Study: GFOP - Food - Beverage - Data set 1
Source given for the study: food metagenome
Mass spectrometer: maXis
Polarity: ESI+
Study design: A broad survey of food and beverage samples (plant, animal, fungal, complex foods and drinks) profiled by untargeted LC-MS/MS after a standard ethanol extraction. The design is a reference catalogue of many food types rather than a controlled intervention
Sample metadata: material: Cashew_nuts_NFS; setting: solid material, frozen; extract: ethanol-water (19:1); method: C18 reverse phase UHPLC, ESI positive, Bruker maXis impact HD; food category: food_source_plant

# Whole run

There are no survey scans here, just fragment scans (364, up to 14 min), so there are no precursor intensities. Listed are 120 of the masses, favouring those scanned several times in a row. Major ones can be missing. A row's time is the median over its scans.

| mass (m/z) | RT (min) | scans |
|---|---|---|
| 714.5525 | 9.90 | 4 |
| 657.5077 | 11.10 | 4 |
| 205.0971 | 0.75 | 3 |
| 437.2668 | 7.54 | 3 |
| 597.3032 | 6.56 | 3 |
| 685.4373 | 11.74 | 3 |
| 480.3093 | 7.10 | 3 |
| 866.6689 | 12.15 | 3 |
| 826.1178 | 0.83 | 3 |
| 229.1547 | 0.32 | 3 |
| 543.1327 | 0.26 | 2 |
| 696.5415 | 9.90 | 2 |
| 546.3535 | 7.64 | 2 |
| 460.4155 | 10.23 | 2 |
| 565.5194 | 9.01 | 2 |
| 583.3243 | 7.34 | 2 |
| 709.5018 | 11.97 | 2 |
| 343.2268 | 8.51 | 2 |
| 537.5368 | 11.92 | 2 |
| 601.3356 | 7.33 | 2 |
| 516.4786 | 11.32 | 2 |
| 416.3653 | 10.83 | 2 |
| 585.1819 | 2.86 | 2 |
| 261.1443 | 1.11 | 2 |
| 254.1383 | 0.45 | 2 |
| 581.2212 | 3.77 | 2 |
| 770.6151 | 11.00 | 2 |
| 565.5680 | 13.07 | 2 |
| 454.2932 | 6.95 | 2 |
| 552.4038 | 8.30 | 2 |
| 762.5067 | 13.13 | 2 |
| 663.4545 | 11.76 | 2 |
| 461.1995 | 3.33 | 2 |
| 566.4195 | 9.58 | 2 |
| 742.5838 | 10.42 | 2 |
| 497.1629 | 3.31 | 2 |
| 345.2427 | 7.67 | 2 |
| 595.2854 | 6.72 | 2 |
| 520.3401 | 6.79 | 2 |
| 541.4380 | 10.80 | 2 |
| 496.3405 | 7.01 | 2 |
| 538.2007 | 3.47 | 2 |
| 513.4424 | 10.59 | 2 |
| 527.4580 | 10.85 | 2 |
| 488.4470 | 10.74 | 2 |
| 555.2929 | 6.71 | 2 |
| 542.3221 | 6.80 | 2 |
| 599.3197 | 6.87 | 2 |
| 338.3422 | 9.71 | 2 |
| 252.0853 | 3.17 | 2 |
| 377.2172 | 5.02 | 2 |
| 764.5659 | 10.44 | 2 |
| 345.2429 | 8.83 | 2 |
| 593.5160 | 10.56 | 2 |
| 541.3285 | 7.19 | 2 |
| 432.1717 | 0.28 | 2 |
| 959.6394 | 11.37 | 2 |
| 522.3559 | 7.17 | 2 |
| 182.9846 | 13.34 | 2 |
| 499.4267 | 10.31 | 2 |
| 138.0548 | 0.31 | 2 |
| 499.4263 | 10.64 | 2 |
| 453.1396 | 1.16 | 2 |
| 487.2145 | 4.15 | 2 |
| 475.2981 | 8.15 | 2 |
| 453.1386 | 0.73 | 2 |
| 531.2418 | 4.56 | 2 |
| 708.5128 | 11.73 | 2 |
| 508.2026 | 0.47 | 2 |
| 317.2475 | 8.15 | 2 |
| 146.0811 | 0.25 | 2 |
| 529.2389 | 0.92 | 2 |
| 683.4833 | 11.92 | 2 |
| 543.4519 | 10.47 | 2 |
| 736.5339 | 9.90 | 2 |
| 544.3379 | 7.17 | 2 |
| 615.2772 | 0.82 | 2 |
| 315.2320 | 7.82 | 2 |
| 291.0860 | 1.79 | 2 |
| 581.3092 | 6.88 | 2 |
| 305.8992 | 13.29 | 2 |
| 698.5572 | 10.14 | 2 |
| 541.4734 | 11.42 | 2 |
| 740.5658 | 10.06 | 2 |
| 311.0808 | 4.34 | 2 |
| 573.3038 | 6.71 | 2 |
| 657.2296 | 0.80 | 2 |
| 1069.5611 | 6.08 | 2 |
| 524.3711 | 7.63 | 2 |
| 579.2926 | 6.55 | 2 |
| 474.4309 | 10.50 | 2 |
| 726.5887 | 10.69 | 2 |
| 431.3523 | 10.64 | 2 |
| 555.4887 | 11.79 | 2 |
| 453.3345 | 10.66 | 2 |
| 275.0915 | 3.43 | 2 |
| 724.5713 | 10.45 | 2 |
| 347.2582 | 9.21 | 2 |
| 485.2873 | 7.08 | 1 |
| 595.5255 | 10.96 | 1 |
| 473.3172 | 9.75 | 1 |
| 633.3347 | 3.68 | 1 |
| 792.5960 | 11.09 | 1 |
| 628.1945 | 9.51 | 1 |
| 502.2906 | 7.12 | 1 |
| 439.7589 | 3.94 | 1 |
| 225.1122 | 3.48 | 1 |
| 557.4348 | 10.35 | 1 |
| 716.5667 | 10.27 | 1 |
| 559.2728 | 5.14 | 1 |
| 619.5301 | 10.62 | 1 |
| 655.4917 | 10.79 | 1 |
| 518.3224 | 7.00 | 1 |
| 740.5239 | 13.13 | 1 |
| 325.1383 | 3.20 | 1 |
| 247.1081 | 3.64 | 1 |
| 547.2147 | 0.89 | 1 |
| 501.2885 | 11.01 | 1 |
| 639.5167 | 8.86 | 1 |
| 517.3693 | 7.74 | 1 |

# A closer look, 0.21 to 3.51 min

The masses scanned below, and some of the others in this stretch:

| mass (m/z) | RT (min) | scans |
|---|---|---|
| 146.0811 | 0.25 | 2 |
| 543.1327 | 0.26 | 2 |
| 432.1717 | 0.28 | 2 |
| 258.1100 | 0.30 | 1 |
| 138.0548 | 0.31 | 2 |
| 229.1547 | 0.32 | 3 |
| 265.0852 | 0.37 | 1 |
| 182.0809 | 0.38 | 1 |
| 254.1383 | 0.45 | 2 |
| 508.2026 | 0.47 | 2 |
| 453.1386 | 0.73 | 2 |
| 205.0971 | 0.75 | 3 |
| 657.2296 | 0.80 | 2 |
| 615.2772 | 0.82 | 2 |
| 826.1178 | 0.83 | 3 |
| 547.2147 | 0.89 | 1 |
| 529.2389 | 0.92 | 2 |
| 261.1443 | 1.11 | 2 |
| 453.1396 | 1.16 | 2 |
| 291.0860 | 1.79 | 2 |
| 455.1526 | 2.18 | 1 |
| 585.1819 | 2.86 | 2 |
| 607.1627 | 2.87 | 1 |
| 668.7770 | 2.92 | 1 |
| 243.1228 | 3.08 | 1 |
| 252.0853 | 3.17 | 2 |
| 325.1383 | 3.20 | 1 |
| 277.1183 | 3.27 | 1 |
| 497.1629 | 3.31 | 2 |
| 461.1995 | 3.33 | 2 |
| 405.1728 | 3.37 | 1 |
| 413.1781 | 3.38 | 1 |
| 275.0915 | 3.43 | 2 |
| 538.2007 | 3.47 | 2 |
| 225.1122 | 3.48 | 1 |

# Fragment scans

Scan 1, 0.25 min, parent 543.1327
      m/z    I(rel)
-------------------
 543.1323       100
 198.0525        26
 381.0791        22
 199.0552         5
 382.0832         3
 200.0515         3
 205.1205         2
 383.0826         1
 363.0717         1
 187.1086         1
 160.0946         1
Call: Likely formula C21H28O15 ([M+Na]+, ion C21H28NaO15+). This scan alone may not settle the call. Estimated probability 0.76.
Fragment ions: 198.0525 C9H10O5+•; 205.1205 C11H18NaO2+; 381.0791 C15H18NaO10+ loss of C6H10O5; 543.1323 precursor

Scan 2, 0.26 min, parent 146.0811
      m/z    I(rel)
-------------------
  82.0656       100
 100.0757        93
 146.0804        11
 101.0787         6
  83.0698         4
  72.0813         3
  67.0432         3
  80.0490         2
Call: Ion formula C6H12NO3+; adduct and structure open. Estimated probability 1.00.
Fragment ions: 82.0656 C5H8N+ loss of CH2O2 + H2O; 100.0757 C5H10NO+ loss of CH2O2; 146.0804 precursor

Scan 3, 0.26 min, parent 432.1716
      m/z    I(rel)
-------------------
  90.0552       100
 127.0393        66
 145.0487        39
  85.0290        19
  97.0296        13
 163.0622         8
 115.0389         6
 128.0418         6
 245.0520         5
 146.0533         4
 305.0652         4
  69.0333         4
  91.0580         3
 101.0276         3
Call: Ion formula probably C15H30NO13+. Estimated probability 0.58.
Fragment ions: 85.0290 C4H5O2+; 115.0389 C5H7O3+; 127.0393 C6H7O3+; 145.0487 C6H9O4+

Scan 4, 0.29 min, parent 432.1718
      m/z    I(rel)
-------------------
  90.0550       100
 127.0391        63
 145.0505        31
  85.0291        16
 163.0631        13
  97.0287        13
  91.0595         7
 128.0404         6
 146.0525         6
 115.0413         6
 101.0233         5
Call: Ion formula probably C15H30NO13+. Estimated probability 0.58.
Fragment ions: 85.0291 C4H5O2+; 97.0287 C5H5O2+; 101.0233 C4H5O3+; 127.0391 C6H7O3+; 163.0631 C9H9NO2+•

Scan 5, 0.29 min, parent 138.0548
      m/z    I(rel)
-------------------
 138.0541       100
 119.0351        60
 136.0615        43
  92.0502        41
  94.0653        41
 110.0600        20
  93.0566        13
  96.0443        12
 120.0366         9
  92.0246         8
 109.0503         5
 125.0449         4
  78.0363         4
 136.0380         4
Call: Ion formula C7H8NO2+; adduct and structure open. This scan alone may not settle the call. Estimated probability 0.98.
Fragment ions: 92.0246 C6H4O+•; 92.0502 C6H6N+ loss of CH2O2; 93.0566 C6H7N+•; 94.0653 C6H8N+ loss of CO2; 96.0443 C5H6NO+ loss of C2H2O; 110.0600 C6H8NO+ loss of CO; 138.0541 precursor

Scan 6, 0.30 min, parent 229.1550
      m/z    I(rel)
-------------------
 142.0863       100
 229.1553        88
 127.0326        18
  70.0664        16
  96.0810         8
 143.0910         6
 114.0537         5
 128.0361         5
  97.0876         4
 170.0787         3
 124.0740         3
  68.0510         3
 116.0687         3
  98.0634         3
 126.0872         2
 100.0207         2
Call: Likely Tmap, CC(C(=O)N1CCCC1C(=O)[O-])[N+](C)(C)C (C11H21N2O3, [M]+). This scan alone may not settle the call. Estimated probability 0.73.
Structure candidates for C11H20N2O3 [M]+, most likely first: Tmap, CC(C(=O)N1CCCC1C(=O)[O-])[N+](C)(C)C (0.73); something else (0.27)
Fragment ions: 96.0810 C6H10N+ loss of C5H11NO3; 142.0863 C7H12NO2+ loss of C4H9NO; 229.1553 precursor

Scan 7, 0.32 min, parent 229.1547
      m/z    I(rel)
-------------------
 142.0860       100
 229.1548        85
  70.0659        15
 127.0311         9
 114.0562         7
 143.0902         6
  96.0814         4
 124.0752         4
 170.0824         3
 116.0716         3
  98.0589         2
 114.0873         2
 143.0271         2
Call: Likely Tmap, CC(C(=O)N1CCCC1C(=O)[O-])[N+](C)(C)C (C11H21N2O3, [M]+). This scan alone may not settle the call. Estimated probability 0.73.
Structure candidates for C11H20N2O3 [M]+, most likely first: Tmap, CC(C(=O)N1CCCC1C(=O)[O-])[N+](C)(C)C (0.73); something else (0.27)
Fragment ions: 70.0659 C4H8N+ pyrrolinium (proline/pyrrolidine immonium); 96.0814 C6H10N+ loss of C5H11NO3; 124.0752 C7H10NO+ loss of C4H11NO2; 142.0860 C7H12NO2+ loss of C4H9NO; 229.1548 precursor

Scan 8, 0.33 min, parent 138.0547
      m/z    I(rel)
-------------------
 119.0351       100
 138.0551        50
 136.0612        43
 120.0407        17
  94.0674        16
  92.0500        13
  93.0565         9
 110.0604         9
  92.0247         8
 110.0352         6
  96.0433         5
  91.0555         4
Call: Ion formula C7H8NO2+; adduct and structure open. This scan alone may not settle the call.

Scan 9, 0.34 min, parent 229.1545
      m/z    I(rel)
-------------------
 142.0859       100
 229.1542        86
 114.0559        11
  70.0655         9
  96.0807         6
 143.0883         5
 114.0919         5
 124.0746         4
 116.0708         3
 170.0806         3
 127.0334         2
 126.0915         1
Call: Tentatively Tmap, CC(C(=O)N1CCCC1C(=O)[O-])[N+](C)(C)C (C11H21N2O3, [M]+). Estimated probability 0.69.
Structure candidates, most likely first: Tmap, CC(C(=O)N1CCCC1C(=O)[O-])[N+](C)(C)C as [M]+ (0.69); C[N+](C)(C)CCC(=O)N1CCCC1C(=O)O as [M]+ (in silico) (0.03); something else (0.28)
Fragment ions: 70.0655 C4H8N+ loss of C7H13NO3; 96.0807 C6H10N+ loss of C5H11NO3; 114.0919 C6H12NO+ loss of C5H9NO2; 142.0859 C7H12NO2+ loss of C4H9NO; 229.1542 precursor

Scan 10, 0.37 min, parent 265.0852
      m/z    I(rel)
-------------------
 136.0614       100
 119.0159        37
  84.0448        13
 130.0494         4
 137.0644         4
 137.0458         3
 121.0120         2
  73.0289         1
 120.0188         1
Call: Ion formula C9H17N2O5S+; adduct and structure open. This scan alone may not settle the call.

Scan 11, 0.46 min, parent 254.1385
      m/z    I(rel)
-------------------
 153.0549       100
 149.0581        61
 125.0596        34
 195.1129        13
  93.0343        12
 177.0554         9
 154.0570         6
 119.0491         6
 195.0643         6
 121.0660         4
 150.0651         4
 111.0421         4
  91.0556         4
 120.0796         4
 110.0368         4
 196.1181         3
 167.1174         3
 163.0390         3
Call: Ion formula probably C13H20NO4+. This scan alone may not settle the call. Estimated probability 0.86.
Fragment ions: 93.0343 C6H5O+ loss of C7H15NO3; 119.0491 C8H7O+ loss of C5H13NO3; 125.0596 C7H9O2+ loss of C6H11NO2; 153.0549 C8H9O3+ loss of C5H11NO; 177.0554 C10H9O3+; 195.0643 C10H11O4+ loss of C3H9N

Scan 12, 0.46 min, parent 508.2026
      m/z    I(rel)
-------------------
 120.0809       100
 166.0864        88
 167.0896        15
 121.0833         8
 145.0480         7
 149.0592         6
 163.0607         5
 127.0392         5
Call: Ion formula probably C21H34NO13+. Another ion of the same compound would help confirm this. Estimated probability 0.56.
Fragment ions: 120.0809 C8H10N+; 127.0392 C6H7O3+; 149.0592 C9H9O2+; 163.0607 C6H11O5+; 166.0864 C9H12NO2+

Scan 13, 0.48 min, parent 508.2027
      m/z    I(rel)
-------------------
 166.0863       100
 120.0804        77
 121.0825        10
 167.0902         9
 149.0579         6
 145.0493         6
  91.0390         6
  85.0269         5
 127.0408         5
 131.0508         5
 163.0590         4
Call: Ion formula probably C21H34NO13+. Another ion of the same compound would help confirm this. Estimated probability 0.70.
Fragment ions: 91.0390 C3H7O3+; 120.0804 C8H10N+; 145.0493 C6H9O4+; 163.0590 C6H11O5+; 166.0863 C9H12NO2+

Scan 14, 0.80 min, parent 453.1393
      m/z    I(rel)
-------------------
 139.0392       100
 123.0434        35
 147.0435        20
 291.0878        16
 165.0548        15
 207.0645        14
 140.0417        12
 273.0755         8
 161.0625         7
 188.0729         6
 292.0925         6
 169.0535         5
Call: Tentatively Catechin 7-O-glucopyranoside, OCC1OC(Oc2cc(O)c3c(c2)OC(c2ccc(O)c(O)c2)C(O)C3)C(O)C(O)C1O or a related isomer (C21H24O11, [M+H]+). Estimated probability 0.53.
Structure candidates for C21H24O11 [M+H]+, most likely first: Catechin 7-O-glucopyranoside, OCC1OC(Oc2cc(O)c3c(c2)OC(c2ccc(O)c(O)c2)C(O)C3)C(O)C(O)C1O (0.48); Catechin-5-O-glucoside, OCC1OC(Oc2cc(O)cc3c2CC(O)C(c2ccc(O)c(O)c2)O3)C(O)C(O)C1O (0.17); Catechin 4'-O-glucopyranoside, OCC1OC(Oc2ccc(C3Oc4cc(O)cc(O)c4CC3O)cc2O)C(O)C(O)C1O (0.07); Catechin 3'-glucoside, OCC1OC(Oc2cc(C3Oc4cc(O)cc(O)c4CC3O)ccc2O)C(O)C(O)C1O (0.05); something else (0.23)
Fragment ions: 123.0434 C7H7O2+; 139.0392 C7H7O3+; 147.0435 C9H7O2+; 165.0548 C9H9O3+; 207.0645 C11H11O4+; 273.0755 C15H13O5+ loss of C6H12O6

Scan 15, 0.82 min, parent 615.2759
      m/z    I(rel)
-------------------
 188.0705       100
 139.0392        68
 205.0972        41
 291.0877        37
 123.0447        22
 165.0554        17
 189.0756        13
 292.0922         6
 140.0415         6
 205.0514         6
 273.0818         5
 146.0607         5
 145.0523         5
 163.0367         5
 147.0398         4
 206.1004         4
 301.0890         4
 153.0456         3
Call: Low-mass fragments fit 139.0392 C7H7O3+, 123.0447 C7H7O2+.

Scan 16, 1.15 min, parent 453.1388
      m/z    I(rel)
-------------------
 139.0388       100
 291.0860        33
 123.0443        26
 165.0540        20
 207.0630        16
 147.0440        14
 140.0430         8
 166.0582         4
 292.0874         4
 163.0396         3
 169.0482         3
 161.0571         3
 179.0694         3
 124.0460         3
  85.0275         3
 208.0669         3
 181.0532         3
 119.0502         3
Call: Tentatively Catechin 7-O-glucopyranoside, OCC1OC(Oc2cc(O)c3c(c2)OC(c2ccc(O)c(O)c2)C(O)C3)C(O)C(O)C1O or a related isomer (C21H24O11, [M+H]+). Estimated probability 0.53.
Structure candidates for C21H24O11 [M+H]+, most likely first: Catechin 7-O-glucopyranoside, OCC1OC(Oc2cc(O)c3c(c2)OC(c2ccc(O)c(O)c2)C(O)C3)C(O)C(O)C1O (0.48); Catechin-5-O-glucoside, OCC1OC(Oc2cc(O)cc3c2CC(O)C(c2ccc(O)c(O)c2)O3)C(O)C(O)C1O (0.17); Catechin 4'-O-glucopyranoside, OCC1OC(Oc2ccc(C3Oc4cc(O)cc(O)c4CC3O)cc2O)C(O)C(O)C1O (0.07); Catechin 3'-glucoside, OCC1OC(Oc2cc(C3Oc4cc(O)cc(O)c4CC3O)ccc2O)C(O)C(O)C1O (0.05); something else (0.23)
Fragment ions: 123.0443 C7H7O2+; 139.0388 C7H7O3+; 147.0440 C9H7O2+; 165.0540 C9H9O3+; 291.0860 C15H15O6+ loss of C6H10O5

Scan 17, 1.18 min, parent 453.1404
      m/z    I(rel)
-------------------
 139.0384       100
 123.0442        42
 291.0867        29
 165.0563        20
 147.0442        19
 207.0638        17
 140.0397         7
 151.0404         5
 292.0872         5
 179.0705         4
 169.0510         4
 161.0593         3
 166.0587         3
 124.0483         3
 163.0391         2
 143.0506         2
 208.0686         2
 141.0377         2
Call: Tentatively Catechin 7-O-glucopyranoside, OCC1OC(Oc2cc(O)c3c(c2)OC(c2ccc(O)c(O)c2)C(O)C3)C(O)C(O)C1O or a related isomer (C21H24O11, [M+H]+). Estimated probability 0.53. Likely class: Flavonoids.
Structure candidates for C21H24O11 [M+H]+, most likely first: Catechin 7-O-glucopyranoside, OCC1OC(Oc2cc(O)c3c(c2)OC(c2ccc(O)c(O)c2)C(O)C3)C(O)C(O)C1O (0.48); Catechin-5-O-glucoside, OCC1OC(Oc2cc(O)cc3c2CC(O)C(c2ccc(O)c(O)c2)O3)C(O)C(O)C1O (0.17); Catechin 4'-O-glucopyranoside, OCC1OC(Oc2ccc(C3Oc4cc(O)cc(O)c4CC3O)cc2O)C(O)C(O)C1O (0.07); Catechin 3'-glucoside, OCC1OC(Oc2cc(C3Oc4cc(O)cc(O)c4CC3O)ccc2O)C(O)C(O)C1O (0.05); something else (0.23)
Fragment ions: 123.0442 C7H7O2+; 139.0384 C7H7O3+; 147.0442 C9H7O2+; 179.0705 C10H11O3+; 291.0867 C15H15O6+ loss of C6H10O5

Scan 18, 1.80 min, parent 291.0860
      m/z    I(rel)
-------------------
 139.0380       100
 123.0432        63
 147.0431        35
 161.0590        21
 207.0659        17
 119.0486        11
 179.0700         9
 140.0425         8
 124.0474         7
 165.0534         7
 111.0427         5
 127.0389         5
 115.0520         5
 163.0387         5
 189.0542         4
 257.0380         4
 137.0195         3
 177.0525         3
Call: Tentatively epicatechin, Oc1cc(O)c2c(c1)OC(c1ccc(O)c(O)c1)C(O)C2 or a related isomer (C15H14O6, [M+H]+). This scan alone may not settle the call. Estimated probability 0.58.
Structure candidates for C15H14O6 [M+H]+, most likely first: epicatechin, Oc1cc(O)c2c(c1)OC(c1ccc(O)c(O)c1)C(O)C2 (0.36); Oc1cc(O)c(CC2OC2c2ccc(O)c(O)c2)c(O)c1 (0.04); something else (0.60)
Fragment ions: 119.0486 C8H7O+ loss of C7H8O5; 123.0432 C7H7O2+ loss of C8H8O4; 127.0389 C6H7O3+ loss of C9H8O3; 139.0380 C7H7O3+ loss of C8H8O3; 147.0431 C9H7O2+ loss of C6H8O4; 161.0590 C10H9O2+ loss of C5H6O4; 163.0387 C9H7O3+ loss of C6H8O3; 179.0700 C10H11O3+ loss of C5H4O3; 189.0542 C11H9O3+ loss of C4H6O3; 207.0659 C11H11O4+ loss of C4H4O2

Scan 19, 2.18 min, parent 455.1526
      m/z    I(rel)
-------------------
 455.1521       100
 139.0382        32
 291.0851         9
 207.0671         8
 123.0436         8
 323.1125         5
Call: No annotation.

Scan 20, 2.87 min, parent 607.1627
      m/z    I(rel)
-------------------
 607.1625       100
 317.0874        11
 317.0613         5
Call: Likely formula C26H32O15 ([M+Na]+, ion C26H32NaO15+). Estimated probability 0.92. Likely class: Flavonoids. Another ion of the same compound would help confirm this.
Fragment ions: 317.0874 C13H17O9+; 607.1625 precursor

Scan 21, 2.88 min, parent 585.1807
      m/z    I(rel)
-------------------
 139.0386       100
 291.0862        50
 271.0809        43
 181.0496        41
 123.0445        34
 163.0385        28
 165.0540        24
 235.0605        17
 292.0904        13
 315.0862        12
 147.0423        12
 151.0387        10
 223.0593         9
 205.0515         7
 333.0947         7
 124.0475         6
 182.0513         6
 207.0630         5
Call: Elutes with scan 20, and the two masses fit one molecule, C26H32O15, as [M+Na]+ there and [M+H]+ here. The ion is then C26H33O15+.
Fragment ions: 123.0445 C7H7O2+; 139.0386 C7H7O3+; 151.0387 C8H7O3+; 163.0385 C9H7O3+; 165.0540 C9H9O3+; 181.0496 C9H9O4+; 223.0593 C11H11O5+; 235.0605 C12H11O5+; 271.0809 C12H15O7+; 291.0862 C15H15O6+; 315.0862 C17H15O6+

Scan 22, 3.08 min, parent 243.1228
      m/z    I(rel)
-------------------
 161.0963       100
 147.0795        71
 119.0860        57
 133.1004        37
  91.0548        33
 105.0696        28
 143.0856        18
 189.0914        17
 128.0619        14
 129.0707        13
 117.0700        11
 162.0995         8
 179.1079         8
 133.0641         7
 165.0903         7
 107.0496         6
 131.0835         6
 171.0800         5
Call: Precursor loses 3 H2O to 189.0914. Low-mass fragments fit 133.1004 C10H13+, 119.0860 C9H11+, 107.0496 C7H7O+, 105.0696 C8H9+, 91.0548 C7H7+. Commonly read as 91.0548 (benzyl or tropylium), though other structures fit.

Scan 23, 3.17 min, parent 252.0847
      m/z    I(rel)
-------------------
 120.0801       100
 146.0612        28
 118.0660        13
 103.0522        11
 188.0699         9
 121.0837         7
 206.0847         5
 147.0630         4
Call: Low-mass fragments fit 120.0801 C8H10N+. Commonly read as 120.0801 (phenylalanine immonium), though other structures fit. Ranked ion formulas (unconfirmed): C10H13F3NO3+, score 0.48; C16H14NS+, score 0.09.

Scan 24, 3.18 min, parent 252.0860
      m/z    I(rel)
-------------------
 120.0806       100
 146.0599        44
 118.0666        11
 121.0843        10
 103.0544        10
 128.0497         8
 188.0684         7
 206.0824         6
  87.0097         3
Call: Tentatively n-carboxyacetyl-d-phenylalanine, O=C(O)CC(=O)NC(Cc1ccccc1)C(=O)O (C12H13NO5, [M+H]+). Estimated probability 0.52.
Structure candidates for C12H13NO5 [M+H]+, most likely first: n-carboxyacetyl-d-phenylalanine, O=C(O)CC(=O)NC(Cc1ccccc1)C(=O)O (0.52); something else (0.48)
Fragment ions: 103.0544 C8H7+ loss of C4H7NO5; 120.0806 C8H10N+ loss of C4H4O5; 128.0497 C9H6N+ loss of C3H8O5; 146.0599 C9H8NO+ loss of C3H6O4

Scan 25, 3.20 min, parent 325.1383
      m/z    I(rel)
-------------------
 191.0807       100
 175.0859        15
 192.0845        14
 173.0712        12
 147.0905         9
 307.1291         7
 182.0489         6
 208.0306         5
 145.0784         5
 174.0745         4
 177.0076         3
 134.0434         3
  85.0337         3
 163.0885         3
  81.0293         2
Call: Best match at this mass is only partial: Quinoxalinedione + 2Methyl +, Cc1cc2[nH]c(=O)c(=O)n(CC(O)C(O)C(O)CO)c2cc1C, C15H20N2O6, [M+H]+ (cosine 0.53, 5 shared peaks).

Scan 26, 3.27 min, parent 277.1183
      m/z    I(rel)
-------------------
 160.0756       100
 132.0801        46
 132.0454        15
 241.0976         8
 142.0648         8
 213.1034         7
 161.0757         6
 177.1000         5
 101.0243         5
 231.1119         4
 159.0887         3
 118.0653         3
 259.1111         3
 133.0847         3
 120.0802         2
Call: Likely formula C14H16N2O4 ([M+H]+, ion C14H17N2O4+). Estimated probability 0.97.
Structure candidates for C14H16N2O4 [M+H]+, most likely first: Bufobutanoic Acid, O=C(O)CCC(=O)NCCc1c[nH]c2ccc(O)cc12 (0.13); something else (0.87)
Fragment ions: 132.0801 C9H10N+ loss of C5H7NO4; 142.0648 C10H8N+ loss of C4H9NO4; 160.0756 C10H10NO+ loss of C4H7NO3; 241.0976 C14H13N2O2+ loss of 2 H2O

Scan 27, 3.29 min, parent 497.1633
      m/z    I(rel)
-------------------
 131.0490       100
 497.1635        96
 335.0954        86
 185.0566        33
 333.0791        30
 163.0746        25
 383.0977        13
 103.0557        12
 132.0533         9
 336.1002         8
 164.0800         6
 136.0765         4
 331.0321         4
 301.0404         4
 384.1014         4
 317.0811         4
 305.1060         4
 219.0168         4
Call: Likely formula C21H30O12 ([M+Na]+, ion C21H30NaO12+). Estimated probability 0.97. Likely class: Fatty Acyls.
Structure candidates for C21H30O12 [M+Na]+, most likely first: COc1cc(C=CCOC2OC(COC3OCC(O)(CO)C3O)C(O)C(O)C2O)ccc1O (0.14); something else (0.86)
Fragment ions: 131.0490 C9H7O+; 163.0746 C10H11O2+; 185.0566 C10H10NaO2+; 301.0404 C8H13O12+ loss of C13H17Na; 333.0791 C11H18NaO10+ loss of C10H12O2; 335.0954 C11H20NaO10+ loss of C10H10O2; 383.0977 C17H19O10+; 497.1635 precursor

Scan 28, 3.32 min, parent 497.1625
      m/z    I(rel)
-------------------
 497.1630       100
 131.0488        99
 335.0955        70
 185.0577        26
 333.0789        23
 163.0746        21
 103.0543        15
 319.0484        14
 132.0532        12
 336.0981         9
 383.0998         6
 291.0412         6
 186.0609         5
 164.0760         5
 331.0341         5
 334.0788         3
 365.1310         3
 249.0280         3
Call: Likely formula C21H30O12 ([M+Na]+, ion C21H30NaO12+). Estimated probability 0.95.
Structure candidates for C21H30O12 [M+Na]+, most likely first: COc1cc(C=CCOC2OC(COC3OCC(O)(CO)C3O)C(O)C(O)C2O)ccc1O (0.14); something else (0.86)
Fragment ions: 103.0543 C8H7+; 131.0488 C9H7O+; 163.0746 C10H11O2+; 185.0577 C10H10NaO2+; 333.0789 C11H18NaO10+ loss of C10H12O2; 497.1630 precursor

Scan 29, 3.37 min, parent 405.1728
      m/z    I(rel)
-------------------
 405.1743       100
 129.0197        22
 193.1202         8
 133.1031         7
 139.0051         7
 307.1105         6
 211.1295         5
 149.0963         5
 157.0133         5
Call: Low-mass fragments fit 157.0133 C6H5O5+, 149.0963 C10H13O+.

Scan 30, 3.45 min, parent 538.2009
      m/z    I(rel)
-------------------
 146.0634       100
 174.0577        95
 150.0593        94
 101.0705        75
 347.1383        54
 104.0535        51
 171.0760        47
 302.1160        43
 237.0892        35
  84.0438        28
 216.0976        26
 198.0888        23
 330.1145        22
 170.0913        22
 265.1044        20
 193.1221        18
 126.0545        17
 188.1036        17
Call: Low-mass fragments fit 171.0760 C7H11N2O3+, 101.0705 C4H9N2O+, 84.0438 C4H6NO+. Commonly read as 84.0438 (glutamate or glutamine fragment), though other structures fit.

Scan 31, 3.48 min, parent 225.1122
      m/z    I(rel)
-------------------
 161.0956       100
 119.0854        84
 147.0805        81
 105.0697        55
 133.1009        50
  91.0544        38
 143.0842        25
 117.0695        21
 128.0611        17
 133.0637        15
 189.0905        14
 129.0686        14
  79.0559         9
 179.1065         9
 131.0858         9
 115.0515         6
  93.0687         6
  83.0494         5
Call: Likely formula C12H16O4 ([M+H]+, ion C12H17O4+). Estimated probability 0.92.
Fragment ions: 83.0494 C5H7O+ loss of C7H10O3; 91.0544 C7H7+ loss of C5H10O4; 105.0697 C8H9+ loss of C4H8O4; 117.0695 C9H9+ loss of C3H8O4; 119.0854 C9H11+ loss of C3H6O4; 128.0611 C10H8+•; 131.0858 C10H11+ loss of C2H6O4; 133.1009 C10H13+ loss of C2H4O4; 147.0805 C10H11O+ loss of C2H6O3; 161.0956 C11H13O+ loss of CH2O2 + H2O; 179.1065 C11H15O2+ loss of CH2O2; 189.0905 C12H13O2+ loss of 2 H2O

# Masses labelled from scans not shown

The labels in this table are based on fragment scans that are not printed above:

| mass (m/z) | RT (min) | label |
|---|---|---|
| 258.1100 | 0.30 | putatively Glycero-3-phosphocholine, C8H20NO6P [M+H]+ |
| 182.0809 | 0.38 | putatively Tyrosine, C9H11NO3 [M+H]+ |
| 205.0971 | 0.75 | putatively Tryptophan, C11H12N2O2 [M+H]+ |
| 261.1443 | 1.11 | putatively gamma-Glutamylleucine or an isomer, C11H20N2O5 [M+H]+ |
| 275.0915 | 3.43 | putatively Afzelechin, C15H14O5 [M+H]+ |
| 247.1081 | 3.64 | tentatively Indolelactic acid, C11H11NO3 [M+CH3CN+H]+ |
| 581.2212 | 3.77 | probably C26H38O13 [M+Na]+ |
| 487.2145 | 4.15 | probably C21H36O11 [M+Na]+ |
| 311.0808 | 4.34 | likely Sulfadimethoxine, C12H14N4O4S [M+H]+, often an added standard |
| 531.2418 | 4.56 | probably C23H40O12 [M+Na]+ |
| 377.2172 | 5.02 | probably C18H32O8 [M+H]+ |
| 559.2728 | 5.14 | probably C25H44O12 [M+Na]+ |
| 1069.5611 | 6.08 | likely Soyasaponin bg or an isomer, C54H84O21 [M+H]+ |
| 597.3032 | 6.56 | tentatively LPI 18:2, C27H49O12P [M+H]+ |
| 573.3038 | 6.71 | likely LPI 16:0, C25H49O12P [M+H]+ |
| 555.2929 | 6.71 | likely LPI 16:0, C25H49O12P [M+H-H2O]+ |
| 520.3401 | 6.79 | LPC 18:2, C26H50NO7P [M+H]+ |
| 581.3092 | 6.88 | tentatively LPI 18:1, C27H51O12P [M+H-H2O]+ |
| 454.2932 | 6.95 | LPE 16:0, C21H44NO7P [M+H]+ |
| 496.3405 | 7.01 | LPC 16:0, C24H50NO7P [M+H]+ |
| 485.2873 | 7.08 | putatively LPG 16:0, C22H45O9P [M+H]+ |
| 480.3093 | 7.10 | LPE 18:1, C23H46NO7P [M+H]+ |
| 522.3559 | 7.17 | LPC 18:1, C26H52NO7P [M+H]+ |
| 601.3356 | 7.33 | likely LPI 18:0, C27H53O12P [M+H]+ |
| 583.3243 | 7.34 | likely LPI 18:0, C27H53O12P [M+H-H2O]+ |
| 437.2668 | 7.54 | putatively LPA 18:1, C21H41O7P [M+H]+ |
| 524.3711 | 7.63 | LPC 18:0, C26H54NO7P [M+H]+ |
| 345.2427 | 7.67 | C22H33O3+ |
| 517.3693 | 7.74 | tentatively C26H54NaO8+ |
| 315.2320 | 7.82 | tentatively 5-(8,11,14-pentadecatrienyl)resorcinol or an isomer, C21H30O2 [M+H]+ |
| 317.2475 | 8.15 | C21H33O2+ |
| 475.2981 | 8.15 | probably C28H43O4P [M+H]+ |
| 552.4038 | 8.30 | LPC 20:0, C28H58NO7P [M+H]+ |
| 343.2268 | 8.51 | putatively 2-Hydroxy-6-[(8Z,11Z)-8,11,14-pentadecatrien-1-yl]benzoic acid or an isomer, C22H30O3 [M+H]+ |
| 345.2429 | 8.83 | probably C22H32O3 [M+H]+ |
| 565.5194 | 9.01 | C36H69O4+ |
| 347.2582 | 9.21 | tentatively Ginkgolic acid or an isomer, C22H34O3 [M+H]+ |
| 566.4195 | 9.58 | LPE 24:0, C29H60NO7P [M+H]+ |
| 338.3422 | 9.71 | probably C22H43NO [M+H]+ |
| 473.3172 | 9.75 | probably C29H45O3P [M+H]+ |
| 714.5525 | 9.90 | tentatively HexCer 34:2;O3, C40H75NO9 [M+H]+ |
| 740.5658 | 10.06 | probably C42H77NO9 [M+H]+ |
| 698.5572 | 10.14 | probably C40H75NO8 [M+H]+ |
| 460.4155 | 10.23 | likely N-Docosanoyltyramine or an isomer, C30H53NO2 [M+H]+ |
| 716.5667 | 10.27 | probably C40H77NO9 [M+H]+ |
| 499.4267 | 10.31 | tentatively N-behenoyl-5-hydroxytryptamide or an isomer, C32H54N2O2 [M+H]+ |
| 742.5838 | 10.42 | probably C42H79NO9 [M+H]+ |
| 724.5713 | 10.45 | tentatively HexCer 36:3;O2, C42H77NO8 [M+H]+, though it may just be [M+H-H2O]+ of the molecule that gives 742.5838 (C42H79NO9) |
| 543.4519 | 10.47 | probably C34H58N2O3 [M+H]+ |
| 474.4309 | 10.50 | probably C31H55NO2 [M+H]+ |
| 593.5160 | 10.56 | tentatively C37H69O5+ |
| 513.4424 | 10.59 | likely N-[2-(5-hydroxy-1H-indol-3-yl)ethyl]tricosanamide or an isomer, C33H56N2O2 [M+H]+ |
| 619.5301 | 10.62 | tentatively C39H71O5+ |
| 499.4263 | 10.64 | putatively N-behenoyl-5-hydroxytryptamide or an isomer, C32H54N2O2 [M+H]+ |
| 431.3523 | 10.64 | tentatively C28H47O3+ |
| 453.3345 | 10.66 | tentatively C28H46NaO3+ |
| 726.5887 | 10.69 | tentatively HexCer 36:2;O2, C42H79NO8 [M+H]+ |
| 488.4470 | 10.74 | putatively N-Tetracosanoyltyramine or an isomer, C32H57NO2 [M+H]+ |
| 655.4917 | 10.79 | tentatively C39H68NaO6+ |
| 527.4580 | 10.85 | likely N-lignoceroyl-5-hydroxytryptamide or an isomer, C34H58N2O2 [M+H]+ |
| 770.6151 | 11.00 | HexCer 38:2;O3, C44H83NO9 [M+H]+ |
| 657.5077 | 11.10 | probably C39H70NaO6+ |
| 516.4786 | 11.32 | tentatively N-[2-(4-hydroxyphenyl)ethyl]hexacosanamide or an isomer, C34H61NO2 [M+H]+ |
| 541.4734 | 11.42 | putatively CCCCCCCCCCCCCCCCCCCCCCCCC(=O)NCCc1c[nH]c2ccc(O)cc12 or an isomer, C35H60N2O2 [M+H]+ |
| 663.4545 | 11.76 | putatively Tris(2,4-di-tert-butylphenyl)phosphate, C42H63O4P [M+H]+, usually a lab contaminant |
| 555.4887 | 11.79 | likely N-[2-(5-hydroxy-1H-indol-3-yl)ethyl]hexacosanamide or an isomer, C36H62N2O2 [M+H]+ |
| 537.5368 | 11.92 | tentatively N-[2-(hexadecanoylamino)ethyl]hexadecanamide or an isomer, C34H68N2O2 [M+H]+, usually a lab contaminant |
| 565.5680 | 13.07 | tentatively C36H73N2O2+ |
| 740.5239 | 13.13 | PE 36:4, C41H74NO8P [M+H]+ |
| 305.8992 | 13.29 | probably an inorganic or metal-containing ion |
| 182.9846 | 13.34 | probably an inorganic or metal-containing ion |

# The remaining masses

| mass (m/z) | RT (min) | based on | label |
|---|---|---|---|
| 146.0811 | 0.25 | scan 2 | C6H12NO3+ |
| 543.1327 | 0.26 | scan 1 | probably C21H28O15 [M+Na]+ |
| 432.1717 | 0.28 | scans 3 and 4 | tentatively C15H30NO13+ |
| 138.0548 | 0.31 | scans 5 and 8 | probably C7H8NO2+ |
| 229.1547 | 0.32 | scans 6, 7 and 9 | likely Tmap, C11H21N2O3 [M]+ |
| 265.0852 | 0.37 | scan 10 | probably C9H17N2O5S+ |
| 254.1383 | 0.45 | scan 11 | tentatively C13H20NO4+ |
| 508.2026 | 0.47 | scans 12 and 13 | tentatively C21H34NO13+ |
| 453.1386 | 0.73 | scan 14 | tentatively Catechin 7-O-glucopyranoside or an isomer, C21H24O11 [M+H]+ |
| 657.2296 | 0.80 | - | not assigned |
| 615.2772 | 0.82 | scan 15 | not assigned |
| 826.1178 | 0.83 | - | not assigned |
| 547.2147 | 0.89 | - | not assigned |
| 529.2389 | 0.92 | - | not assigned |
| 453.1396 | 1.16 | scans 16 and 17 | tentatively Catechin 7-O-glucopyranoside or an isomer, C21H24O11 [M+H]+ |
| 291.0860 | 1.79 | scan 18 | tentatively epicatechin or an isomer, C15H14O6 [M+H]+ |
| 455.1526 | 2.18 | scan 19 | not assigned |
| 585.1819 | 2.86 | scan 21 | probably C26H32O15 [M+H]+ |
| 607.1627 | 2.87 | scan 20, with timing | probably [M+Na]+ of the molecule that gives 585.1819 (C26H32O15) |
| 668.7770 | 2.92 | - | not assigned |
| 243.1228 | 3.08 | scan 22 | not assigned |
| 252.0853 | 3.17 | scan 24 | tentatively n-carboxyacetyl-d-phenylalanine, C12H13NO5 [M+H]+ |
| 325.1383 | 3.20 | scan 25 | not assigned |
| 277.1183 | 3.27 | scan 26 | probably C14H16N2O4 [M+H]+ |
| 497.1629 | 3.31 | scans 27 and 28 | probably C21H30O12 [M+Na]+ |
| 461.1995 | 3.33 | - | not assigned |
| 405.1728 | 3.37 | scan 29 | not assigned |
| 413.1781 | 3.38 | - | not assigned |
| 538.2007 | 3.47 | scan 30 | not assigned |
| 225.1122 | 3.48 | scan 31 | probably C12H16O4 [M+H]+ |
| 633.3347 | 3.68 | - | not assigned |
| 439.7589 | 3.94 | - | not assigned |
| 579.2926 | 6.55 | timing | probably [M+H-H2O]+ of the molecule that gives 597.3032 (tentatively LPI 18:2) |
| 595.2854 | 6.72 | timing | probably [M+Na]+ of the molecule that gives 573.3038 (likely LPI 16:0) |
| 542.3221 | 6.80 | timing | probably [M+Na]+ of the molecule that gives 520.3401 (LPC 18:2) |
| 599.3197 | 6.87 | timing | probably [M+H]+ of the molecule that gives 581.3092 (tentatively LPI 18:1) |
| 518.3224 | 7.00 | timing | probably [M+Na]+ of the molecule that gives 496.3405 (LPC 16:0) |
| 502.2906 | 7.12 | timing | probably [M+Na]+ of the molecule that gives 480.3093 (LPE 18:1) |
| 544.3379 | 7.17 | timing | probably [M+Na]+ of the molecule that gives 522.3559 (LPC 18:1) |
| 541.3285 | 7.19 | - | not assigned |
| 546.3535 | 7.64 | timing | probably [M+Na]+ of the molecule that gives 524.3711 (LPC 18:0) |
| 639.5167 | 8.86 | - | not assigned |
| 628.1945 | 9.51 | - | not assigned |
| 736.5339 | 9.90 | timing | probably [M+Na]+ of the molecule that gives 714.5525 (tentatively HexCer 34:2;O3) |
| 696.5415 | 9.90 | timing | probably [M+H-H2O]+ of the molecule that gives 714.5525 (tentatively HexCer 34:2;O3) |
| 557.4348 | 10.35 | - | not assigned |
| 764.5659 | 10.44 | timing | probably [M+Na]+ of the molecule that gives 742.5838 (C42H79NO9) |
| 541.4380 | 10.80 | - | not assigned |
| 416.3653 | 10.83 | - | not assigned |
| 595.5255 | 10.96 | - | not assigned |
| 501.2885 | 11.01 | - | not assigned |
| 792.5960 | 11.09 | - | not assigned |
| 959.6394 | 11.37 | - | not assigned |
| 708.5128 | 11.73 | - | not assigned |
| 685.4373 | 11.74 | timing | probably [M+Na]+ of the molecule that gives 663.4545 (putatively Tris(2,4-di-tert-butylphenyl)phosphate), usually a lab contaminant |
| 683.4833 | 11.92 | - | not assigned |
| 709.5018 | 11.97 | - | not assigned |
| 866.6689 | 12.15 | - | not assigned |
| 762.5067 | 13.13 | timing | probably [M+Na]+ of the molecule that gives 740.5239 (PE 36:4) |

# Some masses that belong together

- At 2.86 min, 2 masses probably come from one molecule, C26H32O15: 585.1819 [M+H]+ and 607.1627 [M+Na]+.
- At 6.56 min, 2 masses probably come from one molecule, tentatively LPI 18:2 (C27H49O12P): 597.3032 [M+H]+ and 579.2926 [M+H-H2O]+.
- At 6.71 min, 2 masses probably come from one molecule, likely LPI 16:0 (C25H49O12P): 573.3038 [M+H]+ and 595.2854 [M+Na]+.
- At 6.79 min, 2 masses probably come from one molecule, LPC 18:2 (C26H50NO7P): 520.3401 [M+H]+ and 542.3221 [M+Na]+.
- At 6.88 min, 2 masses probably come from one molecule, tentatively LPI 18:1 (C27H51O12P): 581.3092 [M+H-H2O]+ and 599.3197 [M+H]+.
- At 7.01 min, 2 masses probably come from one molecule, LPC 16:0 (C24H50NO7P): 496.3405 [M+H]+ and 518.3224 [M+Na]+.
- At 7.10 min, 2 masses probably come from one molecule, LPE 18:1 (C23H46NO7P): 480.3093 [M+H]+ and 502.2906 [M+Na]+.
- At 7.17 min, 2 masses probably come from one molecule, LPC 18:1 (C26H52NO7P): 522.3559 [M+H]+ and 544.3379 [M+Na]+.
- At 7.63 min, 2 masses probably come from one molecule, LPC 18:0 (C26H54NO7P): 524.3711 [M+H]+ and 546.3535 [M+Na]+.
- At 9.90 min, 3 masses probably come from one molecule, tentatively HexCer 34:2;O3 (C40H75NO9): 714.5525 [M+H]+, 736.5339 [M+Na]+ and 696.5415 [M+H-H2O]+.
- At 10.42 min, 2 masses probably come from one molecule, C42H79NO9: 742.5838 [M+H]+ and 764.5659 [M+Na]+.
- At 11.76 min, 2 masses probably come from one molecule, putatively Tris(2,4-di-tert-butylphenyl)phosphate (C42H63O4P), usually a lab contaminant: 663.4545 [M+H]+ and 685.4373 [M+Na]+.
- At 13.13 min, 2 masses probably come from one molecule, PE 36:4 (C41H74NO8P): 740.5239 [M+H]+ and 762.5067 [M+Na]+.